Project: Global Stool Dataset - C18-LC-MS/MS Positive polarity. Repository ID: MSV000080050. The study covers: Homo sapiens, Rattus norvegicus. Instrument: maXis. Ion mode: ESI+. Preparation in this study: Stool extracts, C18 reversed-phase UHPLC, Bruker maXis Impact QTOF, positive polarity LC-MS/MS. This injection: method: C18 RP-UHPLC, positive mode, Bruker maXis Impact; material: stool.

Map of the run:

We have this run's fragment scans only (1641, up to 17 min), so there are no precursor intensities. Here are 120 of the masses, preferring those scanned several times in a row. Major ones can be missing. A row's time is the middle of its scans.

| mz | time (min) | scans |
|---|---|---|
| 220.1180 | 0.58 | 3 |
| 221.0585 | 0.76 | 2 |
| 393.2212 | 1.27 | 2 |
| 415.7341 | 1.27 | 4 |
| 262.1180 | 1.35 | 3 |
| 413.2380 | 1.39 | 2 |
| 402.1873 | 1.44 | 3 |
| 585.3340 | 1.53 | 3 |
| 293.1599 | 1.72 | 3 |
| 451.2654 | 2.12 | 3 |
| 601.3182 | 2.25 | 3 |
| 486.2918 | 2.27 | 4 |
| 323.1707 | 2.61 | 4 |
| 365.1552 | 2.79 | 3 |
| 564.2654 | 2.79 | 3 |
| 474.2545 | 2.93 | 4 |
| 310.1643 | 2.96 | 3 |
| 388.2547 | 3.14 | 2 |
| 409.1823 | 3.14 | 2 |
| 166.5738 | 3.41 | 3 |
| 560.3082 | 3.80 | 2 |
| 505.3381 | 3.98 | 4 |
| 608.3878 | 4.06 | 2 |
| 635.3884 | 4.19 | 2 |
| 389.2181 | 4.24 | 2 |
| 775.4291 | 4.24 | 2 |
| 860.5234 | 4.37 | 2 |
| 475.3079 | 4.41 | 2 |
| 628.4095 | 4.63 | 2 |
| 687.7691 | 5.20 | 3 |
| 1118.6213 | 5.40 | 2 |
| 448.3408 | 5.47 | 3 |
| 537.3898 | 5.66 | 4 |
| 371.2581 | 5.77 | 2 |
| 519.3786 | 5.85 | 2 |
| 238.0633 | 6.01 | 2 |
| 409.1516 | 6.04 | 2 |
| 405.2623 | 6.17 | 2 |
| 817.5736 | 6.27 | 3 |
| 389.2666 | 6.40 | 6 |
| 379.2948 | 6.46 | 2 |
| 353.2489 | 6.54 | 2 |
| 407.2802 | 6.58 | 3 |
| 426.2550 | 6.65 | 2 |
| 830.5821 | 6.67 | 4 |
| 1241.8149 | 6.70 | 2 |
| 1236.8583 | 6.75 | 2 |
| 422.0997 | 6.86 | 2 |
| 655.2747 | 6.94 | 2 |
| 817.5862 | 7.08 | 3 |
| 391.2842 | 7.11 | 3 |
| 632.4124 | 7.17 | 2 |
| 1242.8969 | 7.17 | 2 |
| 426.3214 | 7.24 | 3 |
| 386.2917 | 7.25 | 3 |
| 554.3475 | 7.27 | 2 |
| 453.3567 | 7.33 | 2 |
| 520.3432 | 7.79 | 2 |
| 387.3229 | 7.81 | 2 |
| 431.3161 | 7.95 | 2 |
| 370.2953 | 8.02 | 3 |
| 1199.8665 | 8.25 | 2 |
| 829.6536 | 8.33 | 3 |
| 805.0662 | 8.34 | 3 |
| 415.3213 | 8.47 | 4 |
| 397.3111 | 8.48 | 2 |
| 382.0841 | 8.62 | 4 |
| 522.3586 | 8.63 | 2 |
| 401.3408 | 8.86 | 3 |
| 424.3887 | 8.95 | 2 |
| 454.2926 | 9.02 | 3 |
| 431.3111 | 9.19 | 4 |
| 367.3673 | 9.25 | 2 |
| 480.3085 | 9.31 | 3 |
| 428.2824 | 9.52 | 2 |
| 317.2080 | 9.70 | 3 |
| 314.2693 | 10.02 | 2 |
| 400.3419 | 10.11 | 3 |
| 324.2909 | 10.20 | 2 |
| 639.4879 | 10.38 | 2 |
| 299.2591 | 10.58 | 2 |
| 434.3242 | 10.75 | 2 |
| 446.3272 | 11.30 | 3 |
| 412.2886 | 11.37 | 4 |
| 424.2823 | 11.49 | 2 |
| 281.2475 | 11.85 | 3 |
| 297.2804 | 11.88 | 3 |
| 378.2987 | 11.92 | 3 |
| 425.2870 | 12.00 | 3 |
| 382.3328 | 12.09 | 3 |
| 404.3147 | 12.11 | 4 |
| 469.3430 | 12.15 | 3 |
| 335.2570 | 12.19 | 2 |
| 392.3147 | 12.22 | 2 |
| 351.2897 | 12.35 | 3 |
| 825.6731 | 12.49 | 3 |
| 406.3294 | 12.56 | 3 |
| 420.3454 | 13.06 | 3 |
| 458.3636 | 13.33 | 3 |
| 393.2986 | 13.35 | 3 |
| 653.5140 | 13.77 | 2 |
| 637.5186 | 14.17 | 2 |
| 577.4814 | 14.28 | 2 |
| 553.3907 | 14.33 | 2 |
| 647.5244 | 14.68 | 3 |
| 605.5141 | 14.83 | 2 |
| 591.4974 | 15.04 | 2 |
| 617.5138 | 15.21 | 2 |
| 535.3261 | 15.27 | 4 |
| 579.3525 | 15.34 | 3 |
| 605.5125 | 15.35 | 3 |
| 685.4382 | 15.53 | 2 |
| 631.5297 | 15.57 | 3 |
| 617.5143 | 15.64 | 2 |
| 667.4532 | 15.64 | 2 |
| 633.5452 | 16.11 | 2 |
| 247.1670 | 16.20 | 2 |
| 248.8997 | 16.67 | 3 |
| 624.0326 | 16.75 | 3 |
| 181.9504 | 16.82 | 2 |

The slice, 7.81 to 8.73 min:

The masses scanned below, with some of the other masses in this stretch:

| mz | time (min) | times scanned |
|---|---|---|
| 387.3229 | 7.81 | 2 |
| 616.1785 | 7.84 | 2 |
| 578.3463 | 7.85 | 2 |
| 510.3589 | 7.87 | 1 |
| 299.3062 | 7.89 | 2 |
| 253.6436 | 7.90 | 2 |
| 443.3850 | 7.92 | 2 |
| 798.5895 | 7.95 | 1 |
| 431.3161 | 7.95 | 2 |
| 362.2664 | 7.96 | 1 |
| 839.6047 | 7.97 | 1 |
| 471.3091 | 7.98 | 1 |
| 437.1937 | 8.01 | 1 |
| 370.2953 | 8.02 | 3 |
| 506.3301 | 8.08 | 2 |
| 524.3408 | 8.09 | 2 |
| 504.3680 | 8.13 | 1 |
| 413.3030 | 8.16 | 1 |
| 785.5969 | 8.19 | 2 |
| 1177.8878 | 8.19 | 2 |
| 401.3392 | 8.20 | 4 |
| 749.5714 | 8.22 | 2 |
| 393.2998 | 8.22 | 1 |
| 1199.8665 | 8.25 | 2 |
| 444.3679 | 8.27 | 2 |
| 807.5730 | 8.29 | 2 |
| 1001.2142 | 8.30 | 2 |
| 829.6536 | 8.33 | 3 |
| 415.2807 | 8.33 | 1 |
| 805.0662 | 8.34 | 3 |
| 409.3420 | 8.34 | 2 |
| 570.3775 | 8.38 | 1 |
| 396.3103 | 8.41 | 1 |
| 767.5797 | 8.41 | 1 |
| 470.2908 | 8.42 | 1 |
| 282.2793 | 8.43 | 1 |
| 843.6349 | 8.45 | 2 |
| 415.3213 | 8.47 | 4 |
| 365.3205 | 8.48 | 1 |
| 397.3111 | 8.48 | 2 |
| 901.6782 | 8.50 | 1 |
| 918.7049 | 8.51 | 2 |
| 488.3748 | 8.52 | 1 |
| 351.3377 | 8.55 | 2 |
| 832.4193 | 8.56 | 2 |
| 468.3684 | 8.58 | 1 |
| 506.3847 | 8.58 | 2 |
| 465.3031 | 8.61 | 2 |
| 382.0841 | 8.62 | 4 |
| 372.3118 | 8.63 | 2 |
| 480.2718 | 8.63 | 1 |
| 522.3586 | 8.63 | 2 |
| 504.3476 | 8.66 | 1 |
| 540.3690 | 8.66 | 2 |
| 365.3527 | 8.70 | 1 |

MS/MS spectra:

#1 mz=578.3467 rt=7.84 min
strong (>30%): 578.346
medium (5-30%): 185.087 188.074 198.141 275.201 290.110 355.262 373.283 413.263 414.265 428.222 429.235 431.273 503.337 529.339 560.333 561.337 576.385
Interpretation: [M+Na]+ of C33H49NO6; a weak lead is Phe-CA, CC(CCC(=O)NC(Cc1ccccc1)C(=O)O)C1CCC2C3C(O)CC4CC(O)CCC4(C)C3CC(O)C12C or something close to it. This ion alone may not settle the call. (p = 0.58)

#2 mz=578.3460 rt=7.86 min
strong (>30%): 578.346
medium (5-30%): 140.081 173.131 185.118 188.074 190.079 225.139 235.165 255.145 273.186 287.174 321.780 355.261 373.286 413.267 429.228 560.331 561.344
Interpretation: Tentative composition C33H49NNaO6+. This ion alone may not settle the call. (p = 0.79)

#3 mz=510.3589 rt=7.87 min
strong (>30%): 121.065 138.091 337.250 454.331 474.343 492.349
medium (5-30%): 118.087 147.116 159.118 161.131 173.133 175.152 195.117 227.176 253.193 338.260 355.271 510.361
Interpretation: Tentative composition C32H48NO4+. (p = 0.88)

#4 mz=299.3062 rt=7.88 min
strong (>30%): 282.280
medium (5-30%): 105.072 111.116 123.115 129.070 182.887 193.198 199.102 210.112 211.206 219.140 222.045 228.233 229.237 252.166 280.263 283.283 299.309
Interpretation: Ion C18H39N2O+, likely [M+H]+ of C18H38N2O; structure open. (p = 0.76).
Structure candidates for C18H38N2O [M+H]+, most likely first: N-(4-aminobutyl)tetradecanamide, CCCCCCCCCCCCCC(=O)NCCCCN 14% | CCCCCCCCCCCCCCC(=O)NCCCN (in silico) 4% | CCCCCCCCCCCCC(=O)NCCCCCN (in silico) 3% | other 79%

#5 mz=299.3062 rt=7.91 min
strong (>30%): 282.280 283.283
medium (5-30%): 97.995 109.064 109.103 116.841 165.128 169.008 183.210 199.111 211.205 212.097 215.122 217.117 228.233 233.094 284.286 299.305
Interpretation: Ion C18H39N2O+, likely [M+H]+ of C18H38N2O; structure open. (p = 0.86).
Structure candidates for C18H38N2O [M+H]+, most likely first: N-(4-aminobutyl)tetradecanamide, CCCCCCCCCCCCCC(=O)NCCCCN 24% | CCCCCCCCCCCCCCC(=O)NCCCN (in silico) 4% | N-(2-aminoethyl)hexadecanamide, CCCCCCCCCCCCCCCC(=O)NCCN 3% | other 69%

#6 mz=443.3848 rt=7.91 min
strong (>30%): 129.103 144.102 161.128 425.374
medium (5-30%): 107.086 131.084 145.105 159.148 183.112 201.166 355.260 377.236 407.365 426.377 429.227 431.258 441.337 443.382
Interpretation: Candidate ion formulas, none certain: C25H51N2O4+, score 0.78. Top candidate: [M+H]+ of C25H50N2O4. Mass differences fit H2O to 425.374. By mass alone: 129.103 C6H13N2O+, 107.086 C8H11+.

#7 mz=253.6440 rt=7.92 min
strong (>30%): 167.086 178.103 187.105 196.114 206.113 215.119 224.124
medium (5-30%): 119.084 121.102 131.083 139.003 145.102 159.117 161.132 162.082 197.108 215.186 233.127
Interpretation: No annotation.

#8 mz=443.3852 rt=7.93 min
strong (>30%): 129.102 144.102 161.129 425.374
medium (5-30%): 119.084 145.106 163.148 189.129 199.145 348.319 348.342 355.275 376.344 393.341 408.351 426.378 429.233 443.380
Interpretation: Candidate ion formulas, none certain: C25H51N2O4+, score 0.69. Top candidate: [M+H]+ of C25H50N2O4. Mass differences fit H2O to 425.374. By mass alone: 163.148 C12H19+.

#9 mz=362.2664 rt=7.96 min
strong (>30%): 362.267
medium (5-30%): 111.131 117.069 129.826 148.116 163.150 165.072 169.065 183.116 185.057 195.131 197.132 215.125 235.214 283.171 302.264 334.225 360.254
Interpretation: Tentative composition C22H36NO3+. This scan alone may not settle the call.

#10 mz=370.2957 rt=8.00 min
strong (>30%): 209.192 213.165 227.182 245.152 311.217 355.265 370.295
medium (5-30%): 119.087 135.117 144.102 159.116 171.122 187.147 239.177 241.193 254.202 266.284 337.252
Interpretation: Composition C21H40NO4+; not identified further. This scan alone may not settle the call.

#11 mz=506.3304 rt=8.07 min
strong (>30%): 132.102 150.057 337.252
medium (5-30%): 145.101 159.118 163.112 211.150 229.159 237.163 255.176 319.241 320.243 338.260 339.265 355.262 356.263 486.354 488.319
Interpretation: Tentative composition C29H48NO4S+. This ion alone may not settle the call. (p = 0.66)

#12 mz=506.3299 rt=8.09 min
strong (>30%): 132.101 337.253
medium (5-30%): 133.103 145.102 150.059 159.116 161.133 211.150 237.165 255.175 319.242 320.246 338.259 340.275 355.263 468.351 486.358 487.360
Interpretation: Tentative composition C29H48NO4S+. This ion alone may not settle the call. (p = 0.71)

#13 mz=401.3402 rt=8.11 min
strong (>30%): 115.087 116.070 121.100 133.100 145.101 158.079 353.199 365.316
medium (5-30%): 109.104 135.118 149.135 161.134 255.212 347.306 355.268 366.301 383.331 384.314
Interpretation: Tentative composition C27H45O2+. This scan alone may not settle the call. Much of the strong signal is not assigned to this ion.

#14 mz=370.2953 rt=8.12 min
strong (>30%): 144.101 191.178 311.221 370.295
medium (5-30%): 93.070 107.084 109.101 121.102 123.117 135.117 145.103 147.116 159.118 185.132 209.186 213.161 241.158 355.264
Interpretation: Tentative composition C21H40NO4+. (p = 0.58)

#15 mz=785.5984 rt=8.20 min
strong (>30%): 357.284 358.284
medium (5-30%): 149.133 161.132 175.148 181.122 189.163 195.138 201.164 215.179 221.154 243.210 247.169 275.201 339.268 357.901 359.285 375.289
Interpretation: Composition C48H81O8+; not identified further. (p = 1.00)

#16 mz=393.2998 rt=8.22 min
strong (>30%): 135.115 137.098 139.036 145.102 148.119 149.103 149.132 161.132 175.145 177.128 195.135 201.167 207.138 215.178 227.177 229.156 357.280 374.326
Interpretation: [M+H]+ of C24H40O4; probably ChenoDeoxyCholic acid, CC(CCC(=O)O)C1CCC2C3C(O)CC4CC(O)CCC4(C)C3CCC12C or a near isomer. Much of the strong signal is not assigned to this ion.

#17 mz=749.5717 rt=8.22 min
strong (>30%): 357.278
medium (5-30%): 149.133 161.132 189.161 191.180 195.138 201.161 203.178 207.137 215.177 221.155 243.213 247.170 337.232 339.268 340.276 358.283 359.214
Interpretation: Tentative composition C48H77O6+. (p = 0.65)

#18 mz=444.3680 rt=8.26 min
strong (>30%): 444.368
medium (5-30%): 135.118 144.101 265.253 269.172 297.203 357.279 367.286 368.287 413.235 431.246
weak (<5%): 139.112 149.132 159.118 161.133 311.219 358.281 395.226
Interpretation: Tentative composition C25H50NO5+.

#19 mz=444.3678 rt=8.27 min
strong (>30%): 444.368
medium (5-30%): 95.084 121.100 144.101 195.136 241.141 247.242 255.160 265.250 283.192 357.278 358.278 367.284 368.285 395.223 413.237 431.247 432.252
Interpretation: Unassigned.

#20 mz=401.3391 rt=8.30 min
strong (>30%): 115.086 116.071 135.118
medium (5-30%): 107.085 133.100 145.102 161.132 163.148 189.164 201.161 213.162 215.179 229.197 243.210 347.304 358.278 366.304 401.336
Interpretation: Tentative composition C27H45O2+. This scan alone may not settle the call.

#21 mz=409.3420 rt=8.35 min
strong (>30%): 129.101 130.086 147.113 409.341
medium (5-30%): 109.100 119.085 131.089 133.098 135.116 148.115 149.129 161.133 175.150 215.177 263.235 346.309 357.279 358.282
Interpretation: Ion C24H45N2O3+, likely [M+H]+ of C24H44N2O3; structure open. (p = 0.91) Likely class: Carboxylic acids and derivatives.

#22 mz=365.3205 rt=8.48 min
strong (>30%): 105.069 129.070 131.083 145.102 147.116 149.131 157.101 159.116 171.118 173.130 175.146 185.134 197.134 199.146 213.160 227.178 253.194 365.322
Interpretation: Tentative composition C27H41+. (p = 0.80)

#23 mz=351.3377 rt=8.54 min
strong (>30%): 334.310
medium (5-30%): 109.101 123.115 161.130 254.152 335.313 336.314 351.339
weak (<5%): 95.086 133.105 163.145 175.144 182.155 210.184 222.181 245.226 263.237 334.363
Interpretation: A weak lead: FA 18:2 amide of putrescine, C22H42N2O, [M+H]+. (p = 0.67)

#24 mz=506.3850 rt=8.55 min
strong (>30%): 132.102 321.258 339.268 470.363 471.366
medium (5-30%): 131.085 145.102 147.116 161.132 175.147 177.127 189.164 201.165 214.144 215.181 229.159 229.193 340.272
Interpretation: [M+H]+ of C30H51NO5; probably leucinodeoxycholic acid, CC(C)CC(NC(=O)CCC(C)C1CCC2C3CCC4CC(O)CCC4(C)C3CC(O)C12C)C(=O)O or a near isomer. (p = 0.72) Likely class: Steroids and steroid derivatives.

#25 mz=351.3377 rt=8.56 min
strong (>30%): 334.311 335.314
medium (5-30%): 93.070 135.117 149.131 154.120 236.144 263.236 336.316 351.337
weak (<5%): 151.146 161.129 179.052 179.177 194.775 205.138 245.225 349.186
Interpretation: A weak lead: FA 18:2 amide of putrescine, C22H42N2O, [M+H]+. (p = 0.61)

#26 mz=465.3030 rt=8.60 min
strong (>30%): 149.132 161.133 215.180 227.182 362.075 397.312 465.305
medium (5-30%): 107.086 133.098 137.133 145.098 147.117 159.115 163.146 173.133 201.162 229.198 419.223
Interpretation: By mass alone: 173.133 C13H17+, 161.133 C12H17+, 147.117 C11H15+, 137.133 C10H17+, 107.086 C8H11+.

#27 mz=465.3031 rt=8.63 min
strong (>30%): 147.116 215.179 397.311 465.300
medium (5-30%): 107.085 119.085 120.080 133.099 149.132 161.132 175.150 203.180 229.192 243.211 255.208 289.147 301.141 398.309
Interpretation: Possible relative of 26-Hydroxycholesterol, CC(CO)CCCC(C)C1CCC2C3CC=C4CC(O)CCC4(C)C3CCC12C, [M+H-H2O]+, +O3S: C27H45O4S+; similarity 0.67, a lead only. By mass alone: 161.132 C12H17+, 149.132 C11H17+, 119.085 C9H11+.

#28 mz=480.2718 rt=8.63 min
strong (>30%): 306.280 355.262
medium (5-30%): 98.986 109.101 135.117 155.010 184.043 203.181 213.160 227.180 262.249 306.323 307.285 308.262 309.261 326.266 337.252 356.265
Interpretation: By mass alone: 135.117 C10H15+, 109.101 C8H13+.

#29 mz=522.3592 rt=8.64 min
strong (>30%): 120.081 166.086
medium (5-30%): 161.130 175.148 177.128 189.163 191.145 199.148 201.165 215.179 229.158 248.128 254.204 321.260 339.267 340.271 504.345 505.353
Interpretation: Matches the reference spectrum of Phenylalanine conjugated chenodeoxycholic acid. Formula C33H49NO5, ion [M+H-H2O]+, structure CC(CCC(=O)NC(Cc1ccccc1)C(=O)O)C1CCC2C3C(O)CC4CC(O)CCC4(C)C3CCC12C. Stereochemistry is not determined.

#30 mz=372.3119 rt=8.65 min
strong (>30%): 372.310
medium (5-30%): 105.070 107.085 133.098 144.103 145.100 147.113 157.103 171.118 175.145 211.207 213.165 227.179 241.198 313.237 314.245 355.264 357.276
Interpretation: Composition C21H42NO4+; not identified further. This scan alone may not settle the call. (p = 0.96)

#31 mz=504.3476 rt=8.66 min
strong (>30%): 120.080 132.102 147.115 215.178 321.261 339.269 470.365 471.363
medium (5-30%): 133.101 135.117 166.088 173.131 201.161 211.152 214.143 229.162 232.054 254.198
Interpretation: Appears at about the same time as scan 29, and the two masses fit one molecule, C33H49NO5, as [M+H-H2O]+ there and [M+H-2H2O]+ here. That would make the ion C33H46NO3+.
Structure candidates for C33H47NO4 [M+H-H2O]+, most likely first: CC(CCC(=O)NC(Cc1ccccc1)C(=O)O)C1CCC2C3CC=C4CC(O)CCC4(C)C3CCC12C 15% | other 85%

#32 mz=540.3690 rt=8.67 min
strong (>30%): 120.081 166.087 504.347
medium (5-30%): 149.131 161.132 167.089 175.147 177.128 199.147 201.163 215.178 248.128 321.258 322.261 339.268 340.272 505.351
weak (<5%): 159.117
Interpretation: Elutes with scan 29, and the two masses fit one molecule, C33H49NO5, as [M+H-H2O]+ there and [M+H]+ here. Going by this scan only: Tentatively Phe-DCA, CC(CCC(=O)NC(Cc1ccccc1)C(=O)O)C1CCC2C3CCC4CC(O)CCC4(C)C3CC(O)C12C (C33H49NO5, [M+H]+). (p = 0.65).
Structure candidates for C33H49NO5 [M+H]+, most likely first: Phe-DCA, CC(CCC(=O)NC(Cc1ccccc1)C(=O)O)C1CCC2C3CCC4CC(O)CCC4(C)C3CC(O)C12C 65% | Phenylalanine conjugated chenodeoxycholic acid, CC(CCC(=O)NC(Cc1ccccc1)C(=O)O)C1CCC2C3C(O)CC4CC(O)CCC4(C)C3CCC12C 4% | other 31%

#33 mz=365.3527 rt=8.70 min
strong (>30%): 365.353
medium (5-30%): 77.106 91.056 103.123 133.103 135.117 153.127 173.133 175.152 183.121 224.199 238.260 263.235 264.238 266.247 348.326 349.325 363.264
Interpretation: Tentative composition C23H45N2O+.

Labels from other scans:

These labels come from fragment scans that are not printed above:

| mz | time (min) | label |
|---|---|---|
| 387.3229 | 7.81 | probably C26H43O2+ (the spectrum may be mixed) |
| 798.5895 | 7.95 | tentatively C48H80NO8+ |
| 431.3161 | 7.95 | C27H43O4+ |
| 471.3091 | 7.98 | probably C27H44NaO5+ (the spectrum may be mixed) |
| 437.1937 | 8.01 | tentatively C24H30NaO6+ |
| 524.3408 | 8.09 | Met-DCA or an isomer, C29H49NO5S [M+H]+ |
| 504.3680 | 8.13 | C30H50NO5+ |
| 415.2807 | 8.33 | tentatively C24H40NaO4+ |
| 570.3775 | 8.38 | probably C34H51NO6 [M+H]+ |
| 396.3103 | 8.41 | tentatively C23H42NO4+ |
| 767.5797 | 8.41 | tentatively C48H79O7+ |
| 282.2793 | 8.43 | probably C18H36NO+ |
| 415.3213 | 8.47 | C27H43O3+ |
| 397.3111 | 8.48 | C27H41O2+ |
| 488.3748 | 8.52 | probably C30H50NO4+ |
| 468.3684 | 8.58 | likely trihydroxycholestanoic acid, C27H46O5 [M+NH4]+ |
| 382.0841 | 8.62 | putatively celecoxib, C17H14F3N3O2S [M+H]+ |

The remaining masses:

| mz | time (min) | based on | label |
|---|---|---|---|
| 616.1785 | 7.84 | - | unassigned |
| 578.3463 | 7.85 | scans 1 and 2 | tentatively Phe-CA or an isomer, C33H49NO6 [M+Na]+ |
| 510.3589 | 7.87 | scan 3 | tentatively C32H48NO4+ |
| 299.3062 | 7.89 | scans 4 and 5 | probably C18H38N2O [M+H]+ |
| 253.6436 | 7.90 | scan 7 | unassigned |
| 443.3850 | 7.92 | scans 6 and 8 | unassigned |
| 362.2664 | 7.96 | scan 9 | tentatively C22H36NO3+ |
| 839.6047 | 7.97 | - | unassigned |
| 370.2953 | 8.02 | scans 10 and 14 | probably C21H40NO4+ |
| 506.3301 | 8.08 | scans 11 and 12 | tentatively C29H48NO4S+ |
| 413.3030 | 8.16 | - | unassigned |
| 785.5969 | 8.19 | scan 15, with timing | probably [2M+H]+ of the molecule that gives 393.2998 (likely ChenoDeoxyCholic acid or an isomer) |
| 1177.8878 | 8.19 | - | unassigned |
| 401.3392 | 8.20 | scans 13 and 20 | tentatively C27H45O2+ (the spectrum may be mixed) |
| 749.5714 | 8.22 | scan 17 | tentatively C48H77O6+ |
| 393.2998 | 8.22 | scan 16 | likely ChenoDeoxyCholic acid or an isomer, C24H40O4 [M+H]+ (the spectrum may be mixed) |
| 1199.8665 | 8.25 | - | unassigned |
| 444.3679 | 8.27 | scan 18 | tentatively C25H50NO5+ |
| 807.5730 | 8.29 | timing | probably [2M+Na]+ of the molecule that gives 393.2998 (likely ChenoDeoxyCholic acid or an isomer) |
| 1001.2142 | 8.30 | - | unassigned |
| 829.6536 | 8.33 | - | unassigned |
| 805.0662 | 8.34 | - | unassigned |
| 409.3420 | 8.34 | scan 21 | probably C24H44N2O3 [M+H]+ |
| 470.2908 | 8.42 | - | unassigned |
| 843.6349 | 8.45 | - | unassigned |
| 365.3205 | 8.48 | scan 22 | tentatively C27H41+ |
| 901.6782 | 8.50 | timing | probably [2M+H]+ of the molecule that gives 468.3684 (likely trihydroxycholestanoic acid) |
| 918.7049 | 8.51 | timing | probably [2M+NH4]+ of the molecule that gives 468.3684 (likely trihydroxycholestanoic acid) |
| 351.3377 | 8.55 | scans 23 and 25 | tentatively FA 18:2 amide of putrescine, C22H42N2O [M+H]+ |
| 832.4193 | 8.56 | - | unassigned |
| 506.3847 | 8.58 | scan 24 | likely leucinodeoxycholic acid or an isomer, C30H51NO5 [M+H]+ |
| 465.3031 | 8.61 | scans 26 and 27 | unassigned |
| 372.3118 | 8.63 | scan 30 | probably C21H42NO4+ |
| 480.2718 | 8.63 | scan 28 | unassigned |
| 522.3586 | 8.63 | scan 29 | putatively Phenylalanine conjugated chenodeoxycholic acid, C33H49NO5 [M+H-H2O]+ |
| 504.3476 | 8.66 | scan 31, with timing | probably [M+H-2H2O]+ of the molecule that gives 522.3586 (C33H49NO5) |
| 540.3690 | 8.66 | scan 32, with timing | tentatively Phe-DCA, C33H49NO5 [M+H]+, though it may just be [M+H]+ of the molecule that gives 522.3586 (C33H49NO5) |
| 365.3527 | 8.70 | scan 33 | tentatively C23H45N2O+ |

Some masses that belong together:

- At 8.22 min, 3 masses probably come from one molecule, likely ChenoDeoxyCholic acid or an isomer (C24H40O4): 393.2998 [M+H]+, 785.5969 [2M+H]+ and 807.5730 [2M+Na]+.
- At 8.58 min, 3 masses probably come from one molecule, likely trihydroxycholestanoic acid (C27H46O5): 468.3684 [M+NH4]+, 901.6782 [2M+H]+ and 918.7049 [2M+NH4]+.
- At 8.63 min, 2 masses probably come from one molecule, putatively Phenylalanine conjugated chenodeoxycholic acid (C33H49NO5): 522.3586 [M+H-H2O]+ and 504.3476 [M+H-2H2O]+.